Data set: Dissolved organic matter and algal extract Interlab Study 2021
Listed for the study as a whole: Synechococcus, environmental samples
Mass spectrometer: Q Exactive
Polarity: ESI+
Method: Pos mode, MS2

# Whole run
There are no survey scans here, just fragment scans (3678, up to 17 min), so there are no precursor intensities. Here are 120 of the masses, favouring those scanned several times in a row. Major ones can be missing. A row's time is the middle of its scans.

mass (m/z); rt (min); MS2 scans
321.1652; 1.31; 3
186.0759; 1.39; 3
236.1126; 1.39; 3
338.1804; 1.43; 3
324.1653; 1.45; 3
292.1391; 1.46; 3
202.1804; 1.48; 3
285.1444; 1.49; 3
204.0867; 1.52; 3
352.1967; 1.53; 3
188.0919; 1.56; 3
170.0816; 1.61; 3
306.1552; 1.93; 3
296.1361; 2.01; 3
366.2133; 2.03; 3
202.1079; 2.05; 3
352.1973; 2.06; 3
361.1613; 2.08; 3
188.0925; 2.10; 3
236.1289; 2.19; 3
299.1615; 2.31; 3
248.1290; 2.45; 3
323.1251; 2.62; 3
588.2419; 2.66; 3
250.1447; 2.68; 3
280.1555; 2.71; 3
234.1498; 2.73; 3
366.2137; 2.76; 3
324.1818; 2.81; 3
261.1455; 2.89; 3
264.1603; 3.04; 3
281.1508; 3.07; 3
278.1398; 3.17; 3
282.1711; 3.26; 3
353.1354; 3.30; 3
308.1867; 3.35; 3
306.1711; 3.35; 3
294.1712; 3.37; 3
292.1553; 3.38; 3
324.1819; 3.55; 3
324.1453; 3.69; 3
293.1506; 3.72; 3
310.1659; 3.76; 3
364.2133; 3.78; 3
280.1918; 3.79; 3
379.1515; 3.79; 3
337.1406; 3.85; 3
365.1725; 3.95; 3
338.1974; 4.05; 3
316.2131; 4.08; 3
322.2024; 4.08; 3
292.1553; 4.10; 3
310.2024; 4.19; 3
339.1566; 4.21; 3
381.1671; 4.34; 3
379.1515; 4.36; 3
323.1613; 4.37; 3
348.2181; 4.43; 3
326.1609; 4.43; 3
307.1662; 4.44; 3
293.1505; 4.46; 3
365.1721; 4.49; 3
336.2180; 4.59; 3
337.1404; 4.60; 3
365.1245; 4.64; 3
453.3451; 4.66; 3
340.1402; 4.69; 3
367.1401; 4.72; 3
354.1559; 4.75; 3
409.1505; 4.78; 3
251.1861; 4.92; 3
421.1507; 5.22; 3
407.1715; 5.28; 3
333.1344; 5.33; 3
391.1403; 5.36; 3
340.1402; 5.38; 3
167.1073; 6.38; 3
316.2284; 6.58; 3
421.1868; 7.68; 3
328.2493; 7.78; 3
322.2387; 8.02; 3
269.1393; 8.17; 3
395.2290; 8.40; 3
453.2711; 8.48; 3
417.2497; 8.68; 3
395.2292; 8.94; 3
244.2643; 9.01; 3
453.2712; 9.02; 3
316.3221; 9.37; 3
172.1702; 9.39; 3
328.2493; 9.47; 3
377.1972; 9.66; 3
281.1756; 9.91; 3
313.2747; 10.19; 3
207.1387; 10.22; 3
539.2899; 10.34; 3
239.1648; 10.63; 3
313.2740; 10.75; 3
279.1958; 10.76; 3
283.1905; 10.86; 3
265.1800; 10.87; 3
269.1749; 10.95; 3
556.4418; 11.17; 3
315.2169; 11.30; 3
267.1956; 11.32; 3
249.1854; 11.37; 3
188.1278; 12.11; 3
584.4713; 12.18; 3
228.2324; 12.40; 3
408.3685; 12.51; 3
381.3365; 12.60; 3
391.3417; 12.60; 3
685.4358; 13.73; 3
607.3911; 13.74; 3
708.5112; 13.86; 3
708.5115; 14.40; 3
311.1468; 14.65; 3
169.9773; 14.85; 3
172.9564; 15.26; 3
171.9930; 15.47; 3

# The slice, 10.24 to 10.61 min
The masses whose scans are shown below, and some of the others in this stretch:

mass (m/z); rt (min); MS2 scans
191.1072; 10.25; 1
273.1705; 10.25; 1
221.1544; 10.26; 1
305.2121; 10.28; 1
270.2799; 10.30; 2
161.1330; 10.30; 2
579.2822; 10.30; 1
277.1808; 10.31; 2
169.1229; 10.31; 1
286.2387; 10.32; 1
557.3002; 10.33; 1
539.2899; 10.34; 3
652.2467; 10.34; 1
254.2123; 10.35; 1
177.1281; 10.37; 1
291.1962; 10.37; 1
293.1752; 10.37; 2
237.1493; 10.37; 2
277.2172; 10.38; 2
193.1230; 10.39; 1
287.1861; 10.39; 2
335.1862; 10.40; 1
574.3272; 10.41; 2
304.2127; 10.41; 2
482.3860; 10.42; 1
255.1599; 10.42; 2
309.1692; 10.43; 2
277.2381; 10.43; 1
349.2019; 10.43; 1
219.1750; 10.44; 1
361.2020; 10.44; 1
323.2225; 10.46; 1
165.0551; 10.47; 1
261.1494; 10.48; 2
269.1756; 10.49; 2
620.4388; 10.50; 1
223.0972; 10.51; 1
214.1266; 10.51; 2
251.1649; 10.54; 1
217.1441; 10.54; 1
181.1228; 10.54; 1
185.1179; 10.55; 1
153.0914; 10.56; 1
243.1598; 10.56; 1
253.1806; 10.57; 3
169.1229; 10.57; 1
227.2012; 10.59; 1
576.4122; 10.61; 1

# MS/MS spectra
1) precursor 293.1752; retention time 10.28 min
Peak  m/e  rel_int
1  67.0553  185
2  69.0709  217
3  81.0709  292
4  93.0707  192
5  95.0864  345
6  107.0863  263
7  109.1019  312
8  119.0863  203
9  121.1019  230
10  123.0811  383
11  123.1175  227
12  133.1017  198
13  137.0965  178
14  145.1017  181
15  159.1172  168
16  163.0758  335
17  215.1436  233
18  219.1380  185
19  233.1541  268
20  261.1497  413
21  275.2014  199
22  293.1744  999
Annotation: The ion is C17H25O4+.
Peak formulas, by exact mass: m/z 67.0553 C5H7+; m/z 69.0709 C5H9+; m/z 81.0709 C6H9+; m/z 93.0707 C7H9+; m/z 95.0864 C7H11+ loss of C10H14O4; m/z 107.0863 C8H11+ loss of C9H14O4; m/z 109.1019 C8H13+ loss of C9H12O4; m/z 119.0863 C9H11+ loss of C8H14O4; m/z 123.1175 C9H15+ loss of C8H10O4; m/z 137.0965 C9H13O+ loss of C8H12O3; m/z 145.1017 C11H13+ loss of C6H12O4; m/z 159.1172 C12H15+ loss of C5H10O4; m/z 163.0758 C10H11O2+ loss of C7H14O2; m/z 215.1436 C15H19O+ loss of C2H6O3; m/z 219.1380 C14H19O2+ loss of C3H6O2; m/z 233.1541 C15H21O2+ loss of C2H4O2; m/z 261.1497 C16H21O3+ loss of CH4O; m/z 293.1744 precursor

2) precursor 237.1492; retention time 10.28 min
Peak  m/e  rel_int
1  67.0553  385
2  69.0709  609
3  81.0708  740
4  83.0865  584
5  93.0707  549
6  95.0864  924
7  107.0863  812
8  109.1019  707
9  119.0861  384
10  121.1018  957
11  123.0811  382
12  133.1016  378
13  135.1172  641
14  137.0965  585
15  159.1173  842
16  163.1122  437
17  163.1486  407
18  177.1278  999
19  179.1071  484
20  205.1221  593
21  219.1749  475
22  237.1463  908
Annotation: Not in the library, but it fragments like Eremofortin B (C=C(C)C1CC2(C)C(=CC1=O)C1OC1C(O)C2C) offset by -12.0000 = -C. (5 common, 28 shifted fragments) Ion C14H21O3+, neutral C14H20O3. The link is tentative.
Peak formulas, by exact mass: m/z 69.0709 C5H9+ loss of C9H12O3; m/z 81.0708 C6H9+ loss of C8H12O3; m/z 83.0865 C6H11+ loss of C8H10O3; m/z 93.0707 C7H9+ loss of C7H12O3; m/z 95.0864 C7H11+ loss of C7H10O3; m/z 107.0863 C8H11+ loss of C6H10O3; m/z 109.1019 C8H13+ loss of C6H8O3; m/z 119.0861 C9H11+ loss of C5H10O3; m/z 135.1172 C10H15+ loss of C4H6O3; m/z 137.0965 C9H13O+ loss of C5H8O2; m/z 159.1173 C12H15+ loss of C2H6O3; m/z 163.1122 C11H15O+ loss of C3H6O2; m/z 163.1486 C12H19+ loss of C2H2O3; m/z 177.1278 C12H17O+ loss of C2H4O2; m/z 179.1071 C11H15O2+ loss of C3H6O

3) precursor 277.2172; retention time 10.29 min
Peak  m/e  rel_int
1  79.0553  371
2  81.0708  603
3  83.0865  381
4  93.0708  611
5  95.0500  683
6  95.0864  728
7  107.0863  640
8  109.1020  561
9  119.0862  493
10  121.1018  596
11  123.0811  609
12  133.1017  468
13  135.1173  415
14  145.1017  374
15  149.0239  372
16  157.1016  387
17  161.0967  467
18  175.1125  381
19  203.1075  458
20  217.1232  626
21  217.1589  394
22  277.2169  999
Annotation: The ion is C18H29O2+. Possibly formed in the source.
Peak formulas, by exact mass: m/z 79.0553 C6H7+ loss of C12H22O2; m/z 81.0708 C6H9+ loss of C12H20O2; m/z 83.0865 C6H11+ loss of C12H18O2; m/z 93.0708 C7H9+ loss of C11H20O2; m/z 95.0500 C6H7O+ loss of C12H22O; m/z 95.0864 C7H11+ loss of C11H18O2; m/z 107.0863 C8H11+ loss of C10H18O2; m/z 109.1020 C8H13+ loss of C10H16O2; m/z 119.0862 C9H11+ loss of C9H18O2; m/z 135.1173 C10H15+ loss of C8H14O2; m/z 145.1017 C11H13+ loss of C7H16O2; m/z 161.0967 C11H13O+ loss of C7H16O; m/z 175.1125 C12H15O+ loss of C6H14O; m/z 217.1589 C15H21O+ loss of C3H8O; m/z 277.2169 precursor

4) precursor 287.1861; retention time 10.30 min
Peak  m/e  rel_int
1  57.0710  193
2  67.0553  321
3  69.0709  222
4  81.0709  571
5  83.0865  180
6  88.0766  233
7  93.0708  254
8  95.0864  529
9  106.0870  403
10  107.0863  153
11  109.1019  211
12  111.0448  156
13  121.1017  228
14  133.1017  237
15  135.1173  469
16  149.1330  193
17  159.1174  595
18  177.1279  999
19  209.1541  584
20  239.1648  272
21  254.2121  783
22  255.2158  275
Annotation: C15H27O5+; most likely C15H26O5 as [M+H]+. No structure assigned.
Peak formulas, by exact mass: m/z 57.0710 C4H9+; m/z 67.0553 C5H7+; m/z 69.0709 C5H9+; m/z 81.0709 C6H9+; m/z 83.0865 C6H11+; m/z 93.0708 C7H9+ loss of C8H18O5; m/z 95.0864 C7H11+ loss of C8H16O5; m/z 107.0863 C8H11+ loss of C7H16O5; m/z 109.1019 C8H13+ loss of C7H14O5; m/z 111.0448 C6H7O2+ loss of C9H20O3; m/z 135.1173 C10H15+ loss of C5H12O5; m/z 149.1330 C11H17+ loss of C4H10O5; m/z 159.1174 C12H15+; m/z 177.1279 C12H17O+; m/z 209.1541 C13H21O2+ loss of C2H6O3; m/z 239.1648 C14H23O3+ loss of CH4O2

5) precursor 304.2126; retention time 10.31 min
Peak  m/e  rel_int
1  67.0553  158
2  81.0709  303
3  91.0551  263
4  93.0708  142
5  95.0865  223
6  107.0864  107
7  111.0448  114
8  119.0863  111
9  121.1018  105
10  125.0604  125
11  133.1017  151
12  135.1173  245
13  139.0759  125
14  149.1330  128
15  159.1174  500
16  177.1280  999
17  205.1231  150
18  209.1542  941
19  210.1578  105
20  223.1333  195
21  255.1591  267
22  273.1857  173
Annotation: Elutes with scan 4, and the two masses fit one molecule, C15H26O5, as [M+H]+ there and [M+NH4]+ here. So this ion is probably C15H30NO5+.
Peak formulas, by exact mass: m/z 67.0553 C5H7+; m/z 81.0709 C6H9+; m/z 91.0551 C7H7+; m/z 93.0708 C7H9+; m/z 95.0865 C7H11+; m/z 107.0864 C8H11+; m/z 111.0448 C6H7O2+; m/z 119.0863 C9H11+; m/z 125.0604 C7H9O2+; m/z 135.1173 C10H15+; m/z 139.0759 C8H11O2+; m/z 149.1330 C11H17+; m/z 159.1174 C12H15+; m/z 177.1280 C12H17O+; m/z 205.1231 C13H17O2+; m/z 209.1542 C13H21O2+; m/z 223.1333 C13H19O3+; m/z 255.1591 C14H23O4+

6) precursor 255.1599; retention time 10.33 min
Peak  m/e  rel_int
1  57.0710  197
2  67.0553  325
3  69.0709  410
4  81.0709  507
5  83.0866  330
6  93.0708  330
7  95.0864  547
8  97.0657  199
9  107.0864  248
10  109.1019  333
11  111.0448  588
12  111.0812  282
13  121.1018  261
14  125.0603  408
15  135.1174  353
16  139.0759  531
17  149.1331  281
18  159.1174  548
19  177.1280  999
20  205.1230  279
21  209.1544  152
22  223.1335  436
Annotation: The ion is C14H23O4+.
Peak formulas, by exact mass: m/z 57.0710 C4H9+ loss of C10H14O4; m/z 67.0553 C5H7+ loss of C9H16O4; m/z 69.0709 C5H9+ loss of C9H14O4; m/z 81.0709 C6H9+ loss of C8H14O4; m/z 83.0866 C6H11+ loss of C8H12O4; m/z 93.0708 C7H9+ loss of C7H14O4; m/z 95.0864 C7H11+ loss of C7H12O4; m/z 97.0657 C6H9O+ loss of C8H14O3; m/z 107.0864 C8H11+ loss of C6H12O4; m/z 109.1019 C8H13+ loss of C6H10O4; m/z 111.0448 C6H7O2+ loss of C8H16O2; m/z 111.0812 C7H11O+ loss of C7H12O3; m/z 125.0603 C7H9O2+ loss of C7H14O2; m/z 135.1174 C10H15+ loss of C4H8O4; m/z 139.0759 C8H11O2+ loss of C6H12O2; m/z 149.1331 C11H17+ loss of C3H6O4; m/z 159.1174 C12H15+; m/z 177.1280 C12H17O+ loss of C2H6O3; m/z 205.1230 C13H17O2+; m/z 209.1544 C13H21O2+ loss of CH2O2; m/z 223.1335 C13H19O3+ loss of CH4O

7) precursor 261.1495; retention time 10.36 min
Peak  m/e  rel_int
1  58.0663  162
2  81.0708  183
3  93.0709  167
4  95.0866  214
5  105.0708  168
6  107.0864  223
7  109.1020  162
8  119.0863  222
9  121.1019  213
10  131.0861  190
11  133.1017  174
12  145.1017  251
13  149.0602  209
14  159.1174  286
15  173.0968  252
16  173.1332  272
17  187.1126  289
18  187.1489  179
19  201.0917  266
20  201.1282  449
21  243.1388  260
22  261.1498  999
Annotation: The ion is C16H21O3+.
Peak formulas, by exact mass: m/z 81.0708 C6H9+ loss of C10H12O3; m/z 93.0709 C7H9+ loss of C9H12O3; m/z 95.0866 C7H11+ loss of C9H10O3; m/z 105.0708 C8H9+ loss of C8H12O3; m/z 107.0864 C8H11+ loss of C8H10O3; m/z 109.1020 C8H13+ loss of C8H8O3; m/z 119.0863 C9H11+ loss of C7H10O3; m/z 131.0861 C10H11+ loss of C6H10O3; m/z 145.1017 C11H13+ loss of C5H8O3; m/z 149.0602 C9H9O2+ loss of C7H12O; m/z 159.1174 C12H15+ loss of C4H6O3; m/z 173.0968 C12H13O+ loss of C4H8O2; m/z 173.1332 C13H17+ loss of C3H4O3; m/z 187.1126 C13H15O+ loss of C3H6O2; m/z 187.1489 C14H19+ loss of C2H2O3; m/z 201.0917 C13H13O2+ loss of C3H8O; m/z 201.1282 C14H17O+ loss of C2H4O2; m/z 243.1388 C16H19O2+ loss of H2O; m/z 261.1498 precursor

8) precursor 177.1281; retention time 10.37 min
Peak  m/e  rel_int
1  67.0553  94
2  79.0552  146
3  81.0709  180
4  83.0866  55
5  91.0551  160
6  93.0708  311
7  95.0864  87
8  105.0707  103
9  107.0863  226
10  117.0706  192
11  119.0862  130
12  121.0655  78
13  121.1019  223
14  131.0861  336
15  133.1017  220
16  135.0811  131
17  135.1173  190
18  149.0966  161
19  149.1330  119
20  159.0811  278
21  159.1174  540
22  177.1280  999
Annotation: The ion is C12H17O+.
Peak formulas, by exact mass: m/z 67.0553 C5H7+ loss of C7H10O; m/z 79.0552 C6H7+ loss of C6H10O; m/z 81.0709 C6H9+ loss of C6H8O; m/z 83.0866 C6H11+ loss of C6H6O; m/z 91.0551 C7H7+ loss of C5H10O; m/z 93.0708 C7H9+ loss of C5H8O; m/z 95.0864 C7H11+ loss of C5H6O; m/z 105.0707 C8H9+ loss of C4H8O; m/z 107.0863 C8H11+ loss of C4H6O; m/z 117.0706 C9H9+ loss of C3H8O; m/z 119.0862 C9H11+ loss of C3H6O; m/z 121.0655 C8H9O+ loss of C4H8; m/z 131.0861 C10H11+ loss of C2H6O; m/z 135.0811 C9H11O+ loss of C3H6; m/z 135.1173 C10H15+ loss of C2H2O; m/z 149.0966 C10H13O+ loss of C2H4; m/z 149.1330 C11H17+ loss of CO; m/z 159.1174 C12H15+ loss of H2O; m/z 177.1280 precursor

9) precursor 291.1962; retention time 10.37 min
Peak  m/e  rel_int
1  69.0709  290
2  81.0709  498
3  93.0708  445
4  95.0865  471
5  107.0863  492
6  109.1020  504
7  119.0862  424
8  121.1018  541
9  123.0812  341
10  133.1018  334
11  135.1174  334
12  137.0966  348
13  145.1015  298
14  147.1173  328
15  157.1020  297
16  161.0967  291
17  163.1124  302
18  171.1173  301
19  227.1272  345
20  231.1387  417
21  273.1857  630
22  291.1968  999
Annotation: The ion is C18H27O3+.
Peak formulas, by exact mass: m/z 69.0709 C5H9+; m/z 81.0709 C6H9+; m/z 93.0708 C7H9+ loss of C11H18O3; m/z 95.0865 C7H11+ loss of C11H16O3; m/z 107.0863 C8H11+ loss of C10H16O3; m/z 109.1020 C8H13+ loss of C10H14O3; m/z 119.0862 C9H11+ loss of C9H16O3; m/z 135.1174 C10H15+ loss of C8H12O3; m/z 137.0966 C9H13O+ loss of C9H14O2; m/z 145.1015 C11H13+ loss of C7H14O3; m/z 147.1173 C11H15+ loss of C7H12O3; m/z 157.1020 C12H13+ loss of C6H14O3; m/z 161.0967 C11H13O+ loss of C7H14O2; m/z 163.1124 C11H15O+ loss of C7H12O2; m/z 171.1173 C13H15+ loss of C5H12O3; m/z 231.1387 C15H19O2+ loss of C3H8O; m/z 273.1857 C18H25O2+ loss of H2O; m/z 291.1968 precursor

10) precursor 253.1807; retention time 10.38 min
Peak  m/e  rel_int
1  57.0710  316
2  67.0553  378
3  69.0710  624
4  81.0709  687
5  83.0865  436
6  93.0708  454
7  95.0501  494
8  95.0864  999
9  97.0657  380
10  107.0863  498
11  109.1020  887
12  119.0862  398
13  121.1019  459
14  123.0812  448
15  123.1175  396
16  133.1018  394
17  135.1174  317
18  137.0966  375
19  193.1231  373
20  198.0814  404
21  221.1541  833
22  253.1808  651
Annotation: The ion is C15H25O3+.
Peak formulas, by exact mass: m/z 57.0710 C4H9+ loss of C11H16O3; m/z 67.0553 C5H7+ loss of C10H18O3; m/z 69.0710 C5H9+ loss of C10H16O3; m/z 81.0709 C6H9+ loss of C9H16O3; m/z 83.0865 C6H11+ loss of C9H14O3; m/z 93.0708 C7H9+ loss of C8H16O3; m/z 95.0501 C6H7O+ loss of C9H18O2; m/z 95.0864 C7H11+ loss of C8H14O3; m/z 97.0657 C6H9O+ loss of C9H16O2; m/z 107.0863 C8H11+ loss of C7H14O3; m/z 109.1020 C8H13+ loss of C7H12O3; m/z 119.0862 C9H11+ loss of C6H14O3; m/z 123.1175 C9H15+ loss of C6H10O3; m/z 135.1174 C10H15+ loss of C5H10O3; m/z 137.0966 C9H13O+ loss of C6H12O2; m/z 193.1231 C12H17O2+ loss of C3H8O; m/z 221.1541 C14H21O2+ loss of CH4O; m/z 253.1808 precursor

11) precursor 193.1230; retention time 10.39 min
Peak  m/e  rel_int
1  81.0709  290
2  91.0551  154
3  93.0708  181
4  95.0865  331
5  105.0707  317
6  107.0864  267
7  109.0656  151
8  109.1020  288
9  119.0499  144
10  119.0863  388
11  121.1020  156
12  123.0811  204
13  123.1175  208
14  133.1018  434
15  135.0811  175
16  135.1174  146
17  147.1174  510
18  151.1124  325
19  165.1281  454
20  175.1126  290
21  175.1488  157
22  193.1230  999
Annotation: The ion is C12H17O2+.
Peak formulas, by exact mass: m/z 81.0709 C6H9+ loss of C6H8O2; m/z 91.0551 C7H7+ loss of C5H10O2; m/z 93.0708 C7H9+ loss of C5H8O2; m/z 95.0865 C7H11+ loss of C5H6O2; m/z 105.0707 C8H9+ loss of C4H8O2; m/z 107.0864 C8H11+ loss of C4H6O2; m/z 109.0656 C7H9O+ loss of C5H8O; m/z 109.1020 C8H13+ loss of C4H4O2; m/z 119.0499 C8H7O+ loss of C4H10O; m/z 119.0863 C9H11+ loss of C3H6O2; m/z 123.1175 C9H15+ loss of C3H2O2; m/z 135.0811 C9H11O+ loss of C3H6O; m/z 135.1174 C10H15+ loss of C2H2O2; m/z 147.1174 C11H15+ loss of CH2O2; m/z 151.1124 C10H15O+ loss of C2H2O; m/z 165.1281 C11H17O+ loss of CO; m/z 175.1126 C12H15O+ loss of H2O; m/z 193.1230 precursor

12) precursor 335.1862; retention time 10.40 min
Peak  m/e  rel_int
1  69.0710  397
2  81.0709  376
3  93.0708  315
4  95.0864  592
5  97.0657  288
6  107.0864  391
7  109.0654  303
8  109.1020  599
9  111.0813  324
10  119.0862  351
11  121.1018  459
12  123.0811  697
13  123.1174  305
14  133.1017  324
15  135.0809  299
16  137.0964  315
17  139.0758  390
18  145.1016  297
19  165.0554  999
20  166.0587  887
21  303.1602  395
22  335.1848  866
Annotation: Tentative composition C19H27O5+.
Peak formulas, by exact mass: m/z 69.0710 C5H9+; m/z 81.0709 C6H9+; m/z 93.0708 C7H9+; m/z 95.0864 C7H11+; m/z 97.0657 C6H9O+; m/z 107.0864 C8H11+; m/z 109.0654 C7H9O+; m/z 109.1020 C8H13+; m/z 111.0813 C7H11O+; m/z 119.0862 C9H11+; m/z 123.1174 C9H15+; m/z 135.0809 C9H11O+; m/z 137.0964 C9H13O+ loss of C10H14O4; m/z 139.0758 C8H11O2+ loss of C11H16O3; m/z 145.1016 C11H13+ loss of C8H14O5; m/z 165.0554 C9H9O3+ loss of C10H18O2; m/z 303.1602 C18H23O4+ loss of CH4O; m/z 335.1848 precursor

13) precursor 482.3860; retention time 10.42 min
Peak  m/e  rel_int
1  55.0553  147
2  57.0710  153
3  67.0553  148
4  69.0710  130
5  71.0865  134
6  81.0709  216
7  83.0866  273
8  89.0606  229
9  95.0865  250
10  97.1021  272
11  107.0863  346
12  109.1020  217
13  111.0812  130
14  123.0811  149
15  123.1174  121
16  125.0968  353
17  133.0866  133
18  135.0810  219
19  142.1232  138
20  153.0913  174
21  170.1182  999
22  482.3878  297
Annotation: Tentative composition C28H52NO5+. This ion alone may not settle the call.
Peak formulas, by exact mass: m/z 55.0553 C4H7+; m/z 57.0710 C4H9+; m/z 67.0553 C5H7+; m/z 69.0710 C5H9+; m/z 71.0865 C5H11+; m/z 81.0709 C6H9+; m/z 83.0866 C6H11+; m/z 95.0865 C7H11+; m/z 97.1021 C7H13+; m/z 107.0863 C8H11+; m/z 109.1020 C8H13+; m/z 111.0812 C7H11O+; m/z 123.1174 C9H15+; m/z 125.0968 C8H13O+; m/z 135.0810 C9H11O+; m/z 142.1232 C8H16NO+; m/z 153.0913 C9H13O2+; m/z 170.1182 C9H16NO2+; m/z 482.3878 precursor

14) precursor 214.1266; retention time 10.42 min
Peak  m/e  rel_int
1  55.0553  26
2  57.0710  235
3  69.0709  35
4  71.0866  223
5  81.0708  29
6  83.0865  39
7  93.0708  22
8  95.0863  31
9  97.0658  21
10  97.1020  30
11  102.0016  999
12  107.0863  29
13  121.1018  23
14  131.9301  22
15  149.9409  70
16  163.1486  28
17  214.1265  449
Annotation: Octhilinone, CCCCCCCCn1sccc1=O; C11H19NOS, [M+H]+. No standard was run.
Possible structures for C11H19NOS [M+H]+ (probability): Octhilinone, CCCCCCCCn1sccc1=O 0.93; none of these 0.07
Peak formulas, by exact mass: m/z 57.0710 C4H9+ loss of C7H11NOS; m/z 71.0866 C5H11+ loss of C6H9NOS; m/z 102.0016 C3H4NOS+ loss of C8H16; m/z 214.1265 precursor

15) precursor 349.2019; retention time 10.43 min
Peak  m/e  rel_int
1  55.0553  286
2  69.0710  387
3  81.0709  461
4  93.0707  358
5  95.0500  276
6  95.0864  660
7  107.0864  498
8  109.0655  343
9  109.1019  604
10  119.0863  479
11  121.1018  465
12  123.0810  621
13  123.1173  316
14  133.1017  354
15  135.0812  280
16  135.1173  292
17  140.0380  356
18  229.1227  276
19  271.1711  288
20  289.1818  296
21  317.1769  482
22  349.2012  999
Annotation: The ion is C20H29O5+.
Peak formulas, by exact mass: m/z 55.0553 C4H7+; m/z 69.0710 C5H9+; m/z 81.0709 C6H9+; m/z 93.0707 C7H9+; m/z 95.0500 C6H7O+; m/z 95.0864 C7H11+; m/z 107.0864 C8H11+; m/z 109.0655 C7H9O+; m/z 109.1019 C8H13+; m/z 119.0863 C9H11+; m/z 123.1173 C9H15+; m/z 135.0812 C9H11O+; m/z 135.1173 C10H15+; m/z 229.1227 C15H17O2+ loss of C5H12O3; m/z 271.1711 C18H23O2+ loss of C2H6O3; m/z 289.1818 C18H25O3+ loss of C2H4O2; m/z 317.1769 C19H25O4+ loss of CH4O; m/z 349.2012 precursor

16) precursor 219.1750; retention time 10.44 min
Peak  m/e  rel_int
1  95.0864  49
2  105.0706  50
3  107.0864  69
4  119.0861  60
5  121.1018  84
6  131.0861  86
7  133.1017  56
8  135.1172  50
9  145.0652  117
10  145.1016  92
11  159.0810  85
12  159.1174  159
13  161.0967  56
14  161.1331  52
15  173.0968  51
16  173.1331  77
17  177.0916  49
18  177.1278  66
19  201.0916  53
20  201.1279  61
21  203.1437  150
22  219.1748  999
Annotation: The ion is C15H23O+.
Peak formulas, by exact mass: m/z 95.0864 C7H11+ loss of C8H12O; m/z 105.0706 C8H9+ loss of C7H14O; m/z 107.0864 C8H11+ loss of C7H12O; m/z 119.0861 C9H11+ loss of C6H12O; m/z 131.0861 C10H11+ loss of C5H12O; m/z 135.1172 C10H15+ loss of C5H8O; m/z 145.1016 C11H13+ loss of C4H10O; m/z 159.1174 C12H15+ loss of C3H8O; m/z 161.0967 C11H13O+ loss of C4H10; m/z 161.1331 C12H17+ loss of C3H6O; m/z 173.1331 C13H17+ loss of C2H6O; m/z 177.1278 C12H17O+ loss of C3H6; m/z 203.1437 C14H19O+ loss of CH4; m/z 219.1748 precursor

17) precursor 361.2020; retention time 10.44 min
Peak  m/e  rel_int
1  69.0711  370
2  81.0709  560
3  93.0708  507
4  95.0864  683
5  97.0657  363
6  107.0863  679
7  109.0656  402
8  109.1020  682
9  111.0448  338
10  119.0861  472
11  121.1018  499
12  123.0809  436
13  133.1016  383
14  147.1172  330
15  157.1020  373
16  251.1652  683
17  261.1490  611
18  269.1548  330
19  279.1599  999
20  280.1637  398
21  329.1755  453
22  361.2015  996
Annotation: The ion is C21H29O5+.
Peak formulas, by exact mass: m/z 69.0711 C5H9+; m/z 81.0709 C6H9+; m/z 93.0708 C7H9+; m/z 95.0864 C7H11+; m/z 97.0657 C6H9O+; m/z 107.0863 C8H11+; m/z 109.0656 C7H9O+; m/z 109.1020 C8H13+; m/z 111.0448 C6H7O2+; m/z 119.0861 C9H11+; m/z 147.1172 C11H15+; m/z 157.1020 C12H13+; m/z 251.1652 C15H23O3+ loss of C6H6O2; m/z 261.1490 C16H21O3+ loss of C5H8O2; m/z 269.1548 C18H21O2+ loss of C3H8O3; m/z 279.1599 C16H23O4+ loss of C5H6O; m/z 329.1755 C20H25O4+ loss of CH4O; m/z 361.2015 precursor

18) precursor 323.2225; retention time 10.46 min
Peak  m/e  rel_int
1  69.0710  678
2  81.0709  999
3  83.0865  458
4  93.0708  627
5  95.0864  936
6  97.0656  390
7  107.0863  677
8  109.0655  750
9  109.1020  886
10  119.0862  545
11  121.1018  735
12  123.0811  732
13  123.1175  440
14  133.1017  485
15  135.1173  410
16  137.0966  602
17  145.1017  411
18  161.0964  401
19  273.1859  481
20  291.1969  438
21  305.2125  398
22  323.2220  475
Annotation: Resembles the [M+H]+ spectrum of 5-(1,2,4a,5-tetramethyl-7-oxo-3,4,8,8a-tetrahydro-2H-naphthalen-1-yl)-3-methylpentanoic acid (CC1=CC(=O)CC2C1(C)CCC(C)C2(C)CCC(C)CC(=O)O, m/z 321.2424); the precursor differs by +O -CH2. 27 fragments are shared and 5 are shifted. So [M+H]+ of C19H30O4. The formula is firmer than the structure.
Peak formulas, by exact mass: m/z 69.0710 C5H9+; m/z 81.0709 C6H9+; m/z 83.0865 C6H11+; m/z 93.0708 C7H9+; m/z 95.0864 C7H11+; m/z 97.0656 C6H9O+; m/z 107.0863 C8H11+; m/z 109.0655 C7H9O+; m/z 109.1020 C8H13+; m/z 119.0862 C9H11+; m/z 123.1175 C9H15+; m/z 135.1173 C10H15+ loss of C9H16O4; m/z 137.0966 C9H13O+ loss of C10H18O3; m/z 145.1017 C11H13+ loss of C8H18O4; m/z 161.0964 C11H13O+ loss of C8H18O3; m/z 323.2220 precursor

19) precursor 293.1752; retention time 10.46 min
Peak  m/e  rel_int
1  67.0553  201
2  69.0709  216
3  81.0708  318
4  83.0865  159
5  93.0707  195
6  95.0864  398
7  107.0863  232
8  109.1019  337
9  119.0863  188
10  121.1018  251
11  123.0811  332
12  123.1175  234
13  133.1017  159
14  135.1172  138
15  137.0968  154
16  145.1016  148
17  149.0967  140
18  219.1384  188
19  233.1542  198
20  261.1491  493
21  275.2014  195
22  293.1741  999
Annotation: The ion is C17H25O4+.
Peak formulas, by exact mass: m/z 67.0553 C5H7+; m/z 69.0709 C5H9+; m/z 81.0708 C6H9+; m/z 83.0865 C6H11+; m/z 93.0707 C7H9+; m/z 95.0864 C7H11+ loss of C10H14O4; m/z 107.0863 C8H11+ loss of C9H14O4; m/z 109.1019 C8H13+ loss of C9H12O4; m/z 119.0863 C9H11+ loss of C8H14O4; m/z 123.1175 C9H15+ loss of C8H10O4; m/z 135.1172 C10H15+ loss of C7H10O4; m/z 137.0968 C9H13O+ loss of C8H12O3; m/z 145.1016 C11H13+ loss of C6H12O4; m/z 149.0967 C10H13O+ loss of C7H12O3; m/z 219.1384 C14H19O2+ loss of C3H6O2; m/z 233.1542 C15H21O2+ loss of C2H4O2; m/z 261.1491 C16H21O3+ loss of CH4O; m/z 293.1741 precursor

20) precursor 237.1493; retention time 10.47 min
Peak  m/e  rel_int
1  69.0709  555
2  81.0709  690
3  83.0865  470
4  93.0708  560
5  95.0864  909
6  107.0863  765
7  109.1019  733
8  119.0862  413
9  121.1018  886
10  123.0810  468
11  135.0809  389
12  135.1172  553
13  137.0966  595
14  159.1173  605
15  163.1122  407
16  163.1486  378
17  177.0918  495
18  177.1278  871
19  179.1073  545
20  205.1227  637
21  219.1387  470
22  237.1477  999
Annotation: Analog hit: Eremofortin B | C=C(C)C1CC2(C)C(=CC1=O)C1OC1C(O)C2C | [M+H]+ | delta -12.0000 | -C. (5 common, 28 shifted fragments) That gives C14H20O3 ([M+H]+). The formula is firmer than the structure.
Peak formulas, by exact mass: m/z 69.0709 C5H9+ loss of C9H12O3; m/z 81.0709 C6H9+ loss of C8H12O3; m/z 83.0865 C6H11+ loss of C8H10O3; m/z 93.0708 C7H9+ loss of C7H12O3; m/z 95.0864 C7H11+ loss of C7H10O3; m/z 107.0863 C8H11+ loss of C6H10O3; m/z 109.1019 C8H13+ loss of C6H8O3; m/z 119.0862 C9H11+ loss of C5H10O3; m/z 135.0809 C9H11O+ loss of C5H10O2; m/z 135.1172 C10H15+ loss of C4H6O3; m/z 137.0966 C9H13O+ loss of C5H8O2; m/z 159.1173 C12H15+ loss of C2H6O3; m/z 163.1122 C11H15O+ loss of C3H6O2; m/z 163.1486 C12H19+ loss of C2H2O3; m/z 177.0918 C11H13O2+ loss of C3H8O; m/z 177.1278 C12H17O+ loss of C2H4O2; m/z 179.1073 C11H15O2+ loss of C3H6O; m/z 219.1387 C14H19O2+ loss of H2O; m/z 237.1477 precursor

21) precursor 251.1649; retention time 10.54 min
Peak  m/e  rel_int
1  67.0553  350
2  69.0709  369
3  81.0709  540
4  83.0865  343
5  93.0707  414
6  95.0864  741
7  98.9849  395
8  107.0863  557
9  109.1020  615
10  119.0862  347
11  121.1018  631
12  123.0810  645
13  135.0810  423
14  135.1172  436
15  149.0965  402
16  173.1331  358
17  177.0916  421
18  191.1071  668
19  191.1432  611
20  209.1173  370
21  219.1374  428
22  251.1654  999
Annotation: The ion is C15H23O3+.
Peak formulas, by exact mass: m/z 67.0553 C5H7+ loss of C10H16O3; m/z 69.0709 C5H9+ loss of C10H14O3; m/z 81.0709 C6H9+ loss of C9H14O3; m/z 83.0865 C6H11+ loss of C9H12O3; m/z 93.0707 C7H9+ loss of C8H14O3; m/z 95.0864 C7H11+ loss of C8H12O3; m/z 107.0863 C8H11+ loss of C7H12O3; m/z 109.1020 C8H13+ loss of C7H10O3; m/z 119.0862 C9H11+ loss of C6H12O3; m/z 135.0810 C9H11O+ loss of C6H12O2; m/z 135.1172 C10H15+ loss of C5H8O3; m/z 149.0965 C10H13O+ loss of C5H10O2; m/z 173.1331 C13H17+ loss of C2H6O3; m/z 177.0916 C11H13O2+ loss of C4H10O; m/z 191.1071 C12H15O2+ loss of C3H8O; m/z 191.1432 C13H19O+ loss of C2H4O2; m/z 209.1173 C12H17O3+ loss of C3H6; m/z 219.1374 C14H19O2+ loss of CH4O; m/z 251.1654 precursor

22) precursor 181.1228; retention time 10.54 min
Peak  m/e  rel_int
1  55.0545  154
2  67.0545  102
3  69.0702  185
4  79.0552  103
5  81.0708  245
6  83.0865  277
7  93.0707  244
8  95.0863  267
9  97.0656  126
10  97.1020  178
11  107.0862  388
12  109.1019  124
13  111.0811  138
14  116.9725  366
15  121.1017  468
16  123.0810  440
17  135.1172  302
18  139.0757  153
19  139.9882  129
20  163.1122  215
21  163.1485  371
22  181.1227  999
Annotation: The ion is C11H17O2+.
Peak formulas, by exact mass: m/z 55.0545 C4H7+ loss of C7H10O2; m/z 67.0545 C5H7+ loss of C6H10O2; m/z 69.0702 C5H9+ loss of C6H8O2; m/z 79.0552 C6H7+ loss of C5H10O2; m/z 81.0708 C6H9+ loss of C5H8O2; m/z 83.0865 C6H11+ loss of C5H6O2; m/z 93.0707 C7H9+ loss of C4H8O2; m/z 95.0863 C7H11+ loss of C4H6O2; m/z 97.0656 C6H9O+ loss of C5H8O; m/z 97.1020 C7H13+ loss of C4H4O2; m/z 107.0862 C8H11+ loss of C3H6O2; m/z 109.1019 C8H13+ loss of C3H4O2; m/z 111.0811 C7H11O+ loss of C4H6O; m/z 135.1172 C10H15+ loss of CH2O2; m/z 139.0757 C8H11O2+ loss of C3H6; m/z 163.1122 C11H15O+ loss of H2O; m/z 181.1227 precursor

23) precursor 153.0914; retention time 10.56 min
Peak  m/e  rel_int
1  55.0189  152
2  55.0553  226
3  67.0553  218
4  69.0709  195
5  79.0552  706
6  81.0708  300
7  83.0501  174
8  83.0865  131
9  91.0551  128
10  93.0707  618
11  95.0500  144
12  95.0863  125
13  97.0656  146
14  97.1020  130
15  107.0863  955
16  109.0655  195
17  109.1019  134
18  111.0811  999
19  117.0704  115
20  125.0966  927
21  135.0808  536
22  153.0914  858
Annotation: The ion is C9H13O2+. Possibly formed in the source.
Peak formulas, by exact mass: m/z 55.0189 C3H3O+ loss of C6H10O; m/z 55.0553 C4H7+ loss of C5H6O2; m/z 67.0553 C5H7+ loss of C4H6O2; m/z 69.0709 C5H9+ loss of C4H4O2; m/z 79.0552 C6H7+ loss of C3H6O2; m/z 81.0708 C6H9+ loss of C3H4O2; m/z 83.0501 C5H7O+ loss of C4H6O; m/z 83.0865 C6H11+ loss of C3H2O2; m/z 91.0551 C7H7+ loss of C2H6O2; m/z 93.0707 C7H9+ loss of C2H4O2; m/z 95.0500 C6H7O+ loss of C3H6O; m/z 95.0863 C7H11+ loss of C2H2O2; m/z 97.0656 C6H9O+ loss of C3H4O; m/z 97.1020 C7H13+ loss of C2O2; m/z 107.0863 C8H11+ loss of CH2O2; m/z 109.0655 C7H9O+ loss of C2H4O; m/z 109.1019 C8H13+ loss of CO2; m/z 111.0811 C7H11O+ loss of C2H2O; m/z 117.0704 C9H9+ loss of 2 H2O; m/z 125.0966 C8H13O+ loss of CO; m/z 135.0808 C9H11O+ loss of H2O; m/z 153.0914 precursor

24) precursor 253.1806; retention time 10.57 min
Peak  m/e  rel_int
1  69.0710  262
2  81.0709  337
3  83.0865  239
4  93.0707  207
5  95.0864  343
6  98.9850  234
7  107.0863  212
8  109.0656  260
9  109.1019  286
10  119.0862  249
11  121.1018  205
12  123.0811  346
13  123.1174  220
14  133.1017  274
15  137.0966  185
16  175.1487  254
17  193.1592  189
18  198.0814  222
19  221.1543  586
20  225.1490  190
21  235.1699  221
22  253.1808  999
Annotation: The ion is C15H25O3+.
Peak formulas, by exact mass: m/z 69.0710 C5H9+ loss of C10H16O3; m/z 81.0709 C6H9+ loss of C9H16O3; m/z 83.0865 C6H11+ loss of C9H14O3; m/z 93.0707 C7H9+ loss of C8H16O3; m/z 95.0864 C7H11+ loss of C8H14O3; m/z 107.0863 C8H11+ loss of C7H14O3; m/z 109.0656 C7H9O+ loss of C8H16O2; m/z 109.1019 C8H13+ loss of C7H12O3; m/z 119.0862 C9H11+ loss of C6H14O3; m/z 123.1174 C9H15+ loss of C6H10O3; m/z 137.0966 C9H13O+ loss of C6H12O2; m/z 175.1487 C13H19+ loss of C2H6O3; m/z 193.1592 C13H21O+ loss of C2H4O2; m/z 221.1543 C14H21O2+ loss of CH4O; m/z 225.1490 C13H21O3+ loss of C2H4; m/z 235.1699 C15H23O2+ loss of H2O; m/z 253.1808 precursor

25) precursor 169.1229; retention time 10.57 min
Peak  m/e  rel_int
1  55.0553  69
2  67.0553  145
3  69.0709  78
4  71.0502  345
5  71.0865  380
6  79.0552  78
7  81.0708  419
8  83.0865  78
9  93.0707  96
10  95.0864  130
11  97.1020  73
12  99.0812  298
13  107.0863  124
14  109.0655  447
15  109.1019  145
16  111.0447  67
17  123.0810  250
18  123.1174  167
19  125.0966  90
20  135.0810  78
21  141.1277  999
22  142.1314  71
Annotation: The ion is C10H17O2+.
Peak formulas, by exact mass: m/z 55.0553 C4H7+ loss of C6H10O2; m/z 67.0553 C5H7+ loss of C5H10O2; m/z 69.0709 C5H9+ loss of C5H8O2; m/z 71.0502 C4H7O+ loss of C6H10O; m/z 71.0865 C5H11+ loss of C5H6O2; m/z 79.0552 C6H7+ loss of C4H10O2; m/z 81.0708 C6H9+ loss of C4H8O2; m/z 83.0865 C6H11+ loss of C4H6O2; m/z 93.0707 C7H9+ loss of C3H8O2; m/z 95.0864 C7H11+ loss of C3H6O2; m/z 97.1020 C7H13+ loss of C3H4O2; m/z 99.0812 C6H11O+ loss of C4H6O; m/z 107.0863 C8H11+ loss of C2H6O2; m/z 109.0655 C7H9O+ loss of C3H8O; m/z 109.1019 C8H13+ loss of C2H4O2; m/z 111.0447 C6H7O2+ loss of C4H10; m/z 123.1174 C9H15+ loss of CH2O2; m/z 125.0966 C8H13O+ loss of C2H4O; m/z 135.0810 C9H11O+; m/z 141.1277 C9H17O+ loss of CO

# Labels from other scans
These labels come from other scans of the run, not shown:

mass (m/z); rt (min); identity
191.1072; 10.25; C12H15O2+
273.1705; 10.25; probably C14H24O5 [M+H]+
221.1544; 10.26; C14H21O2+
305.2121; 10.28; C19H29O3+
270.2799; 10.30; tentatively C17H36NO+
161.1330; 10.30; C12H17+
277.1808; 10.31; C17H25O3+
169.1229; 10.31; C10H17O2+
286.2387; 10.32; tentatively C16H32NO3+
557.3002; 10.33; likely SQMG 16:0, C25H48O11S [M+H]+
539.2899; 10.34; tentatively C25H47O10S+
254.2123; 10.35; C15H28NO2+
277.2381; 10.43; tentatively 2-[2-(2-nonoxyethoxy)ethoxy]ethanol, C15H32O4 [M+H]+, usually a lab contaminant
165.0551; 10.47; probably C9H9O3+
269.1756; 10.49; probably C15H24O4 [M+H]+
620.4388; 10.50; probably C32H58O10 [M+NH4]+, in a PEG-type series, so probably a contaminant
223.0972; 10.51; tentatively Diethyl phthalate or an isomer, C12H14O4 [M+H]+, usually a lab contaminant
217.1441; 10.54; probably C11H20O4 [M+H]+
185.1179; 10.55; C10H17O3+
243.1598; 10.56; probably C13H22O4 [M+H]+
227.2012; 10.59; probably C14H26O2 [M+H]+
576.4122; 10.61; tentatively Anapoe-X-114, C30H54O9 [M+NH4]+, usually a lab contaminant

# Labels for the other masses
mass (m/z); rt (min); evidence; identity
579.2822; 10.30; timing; probably [M+Na]+ of the molecule that gives 557.3002 (likely SQMG 16:0)
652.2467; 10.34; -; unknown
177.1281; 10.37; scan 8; C12H17O+
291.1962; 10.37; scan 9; C18H27O3+
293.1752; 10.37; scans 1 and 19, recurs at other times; C17H25O4+ (perhaps background, or a peak's tail)
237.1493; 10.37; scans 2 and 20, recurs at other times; probably C14H20O3 [M+H]+ (perhaps background, or a peak's tail)
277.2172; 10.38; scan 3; C18H29O2+
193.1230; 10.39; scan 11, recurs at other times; C12H17O2+ (perhaps background, or a peak's tail)
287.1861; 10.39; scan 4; probably C15H26O5 [M+H]+
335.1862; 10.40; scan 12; tentatively C19H27O5+
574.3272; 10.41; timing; probably [M+NH4]+ of the molecule that gives 557.3002 (likely SQMG 16:0)
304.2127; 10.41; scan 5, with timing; probably [M+NH4]+ of the molecule that gives 287.1861 (C15H26O5)
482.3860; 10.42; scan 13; tentatively C28H52NO5+
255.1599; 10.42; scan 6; C14H23O4+
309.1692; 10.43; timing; probably [M+Na]+ of the molecule that gives 287.1861 (C15H26O5)
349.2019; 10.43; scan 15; C20H29O5+
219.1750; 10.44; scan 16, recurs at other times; C15H23O+ (perhaps background, or a peak's tail)
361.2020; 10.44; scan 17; C21H29O5+
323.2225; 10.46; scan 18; probably C19H30O4 [M+H]+
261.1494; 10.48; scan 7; C16H21O3+
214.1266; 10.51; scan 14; Octhilinone, C11H19NOS [M+H]+, usually a lab contaminant
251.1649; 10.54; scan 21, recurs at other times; C15H23O3+ (perhaps background, or a peak's tail)
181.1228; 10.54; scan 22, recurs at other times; C11H17O2+ (perhaps background, or a peak's tail)
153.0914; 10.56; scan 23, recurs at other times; C9H13O2+ (perhaps background, or a peak's tail)
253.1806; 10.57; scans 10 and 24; C15H25O3+
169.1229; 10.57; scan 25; C10H17O2+

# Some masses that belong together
- At 10.33 min, 3 masses probably come from one molecule, likely SQMG 16:0 (C25H48O11S): 557.3002 [M+H]+, 579.2822 [M+Na]+ and 574.3272 [M+NH4]+.
- At 10.39 min, 3 masses probably come from one molecule, C15H26O5: 287.1861 [M+H]+, 309.1692 [M+Na]+ and 304.2127 [M+NH4]+.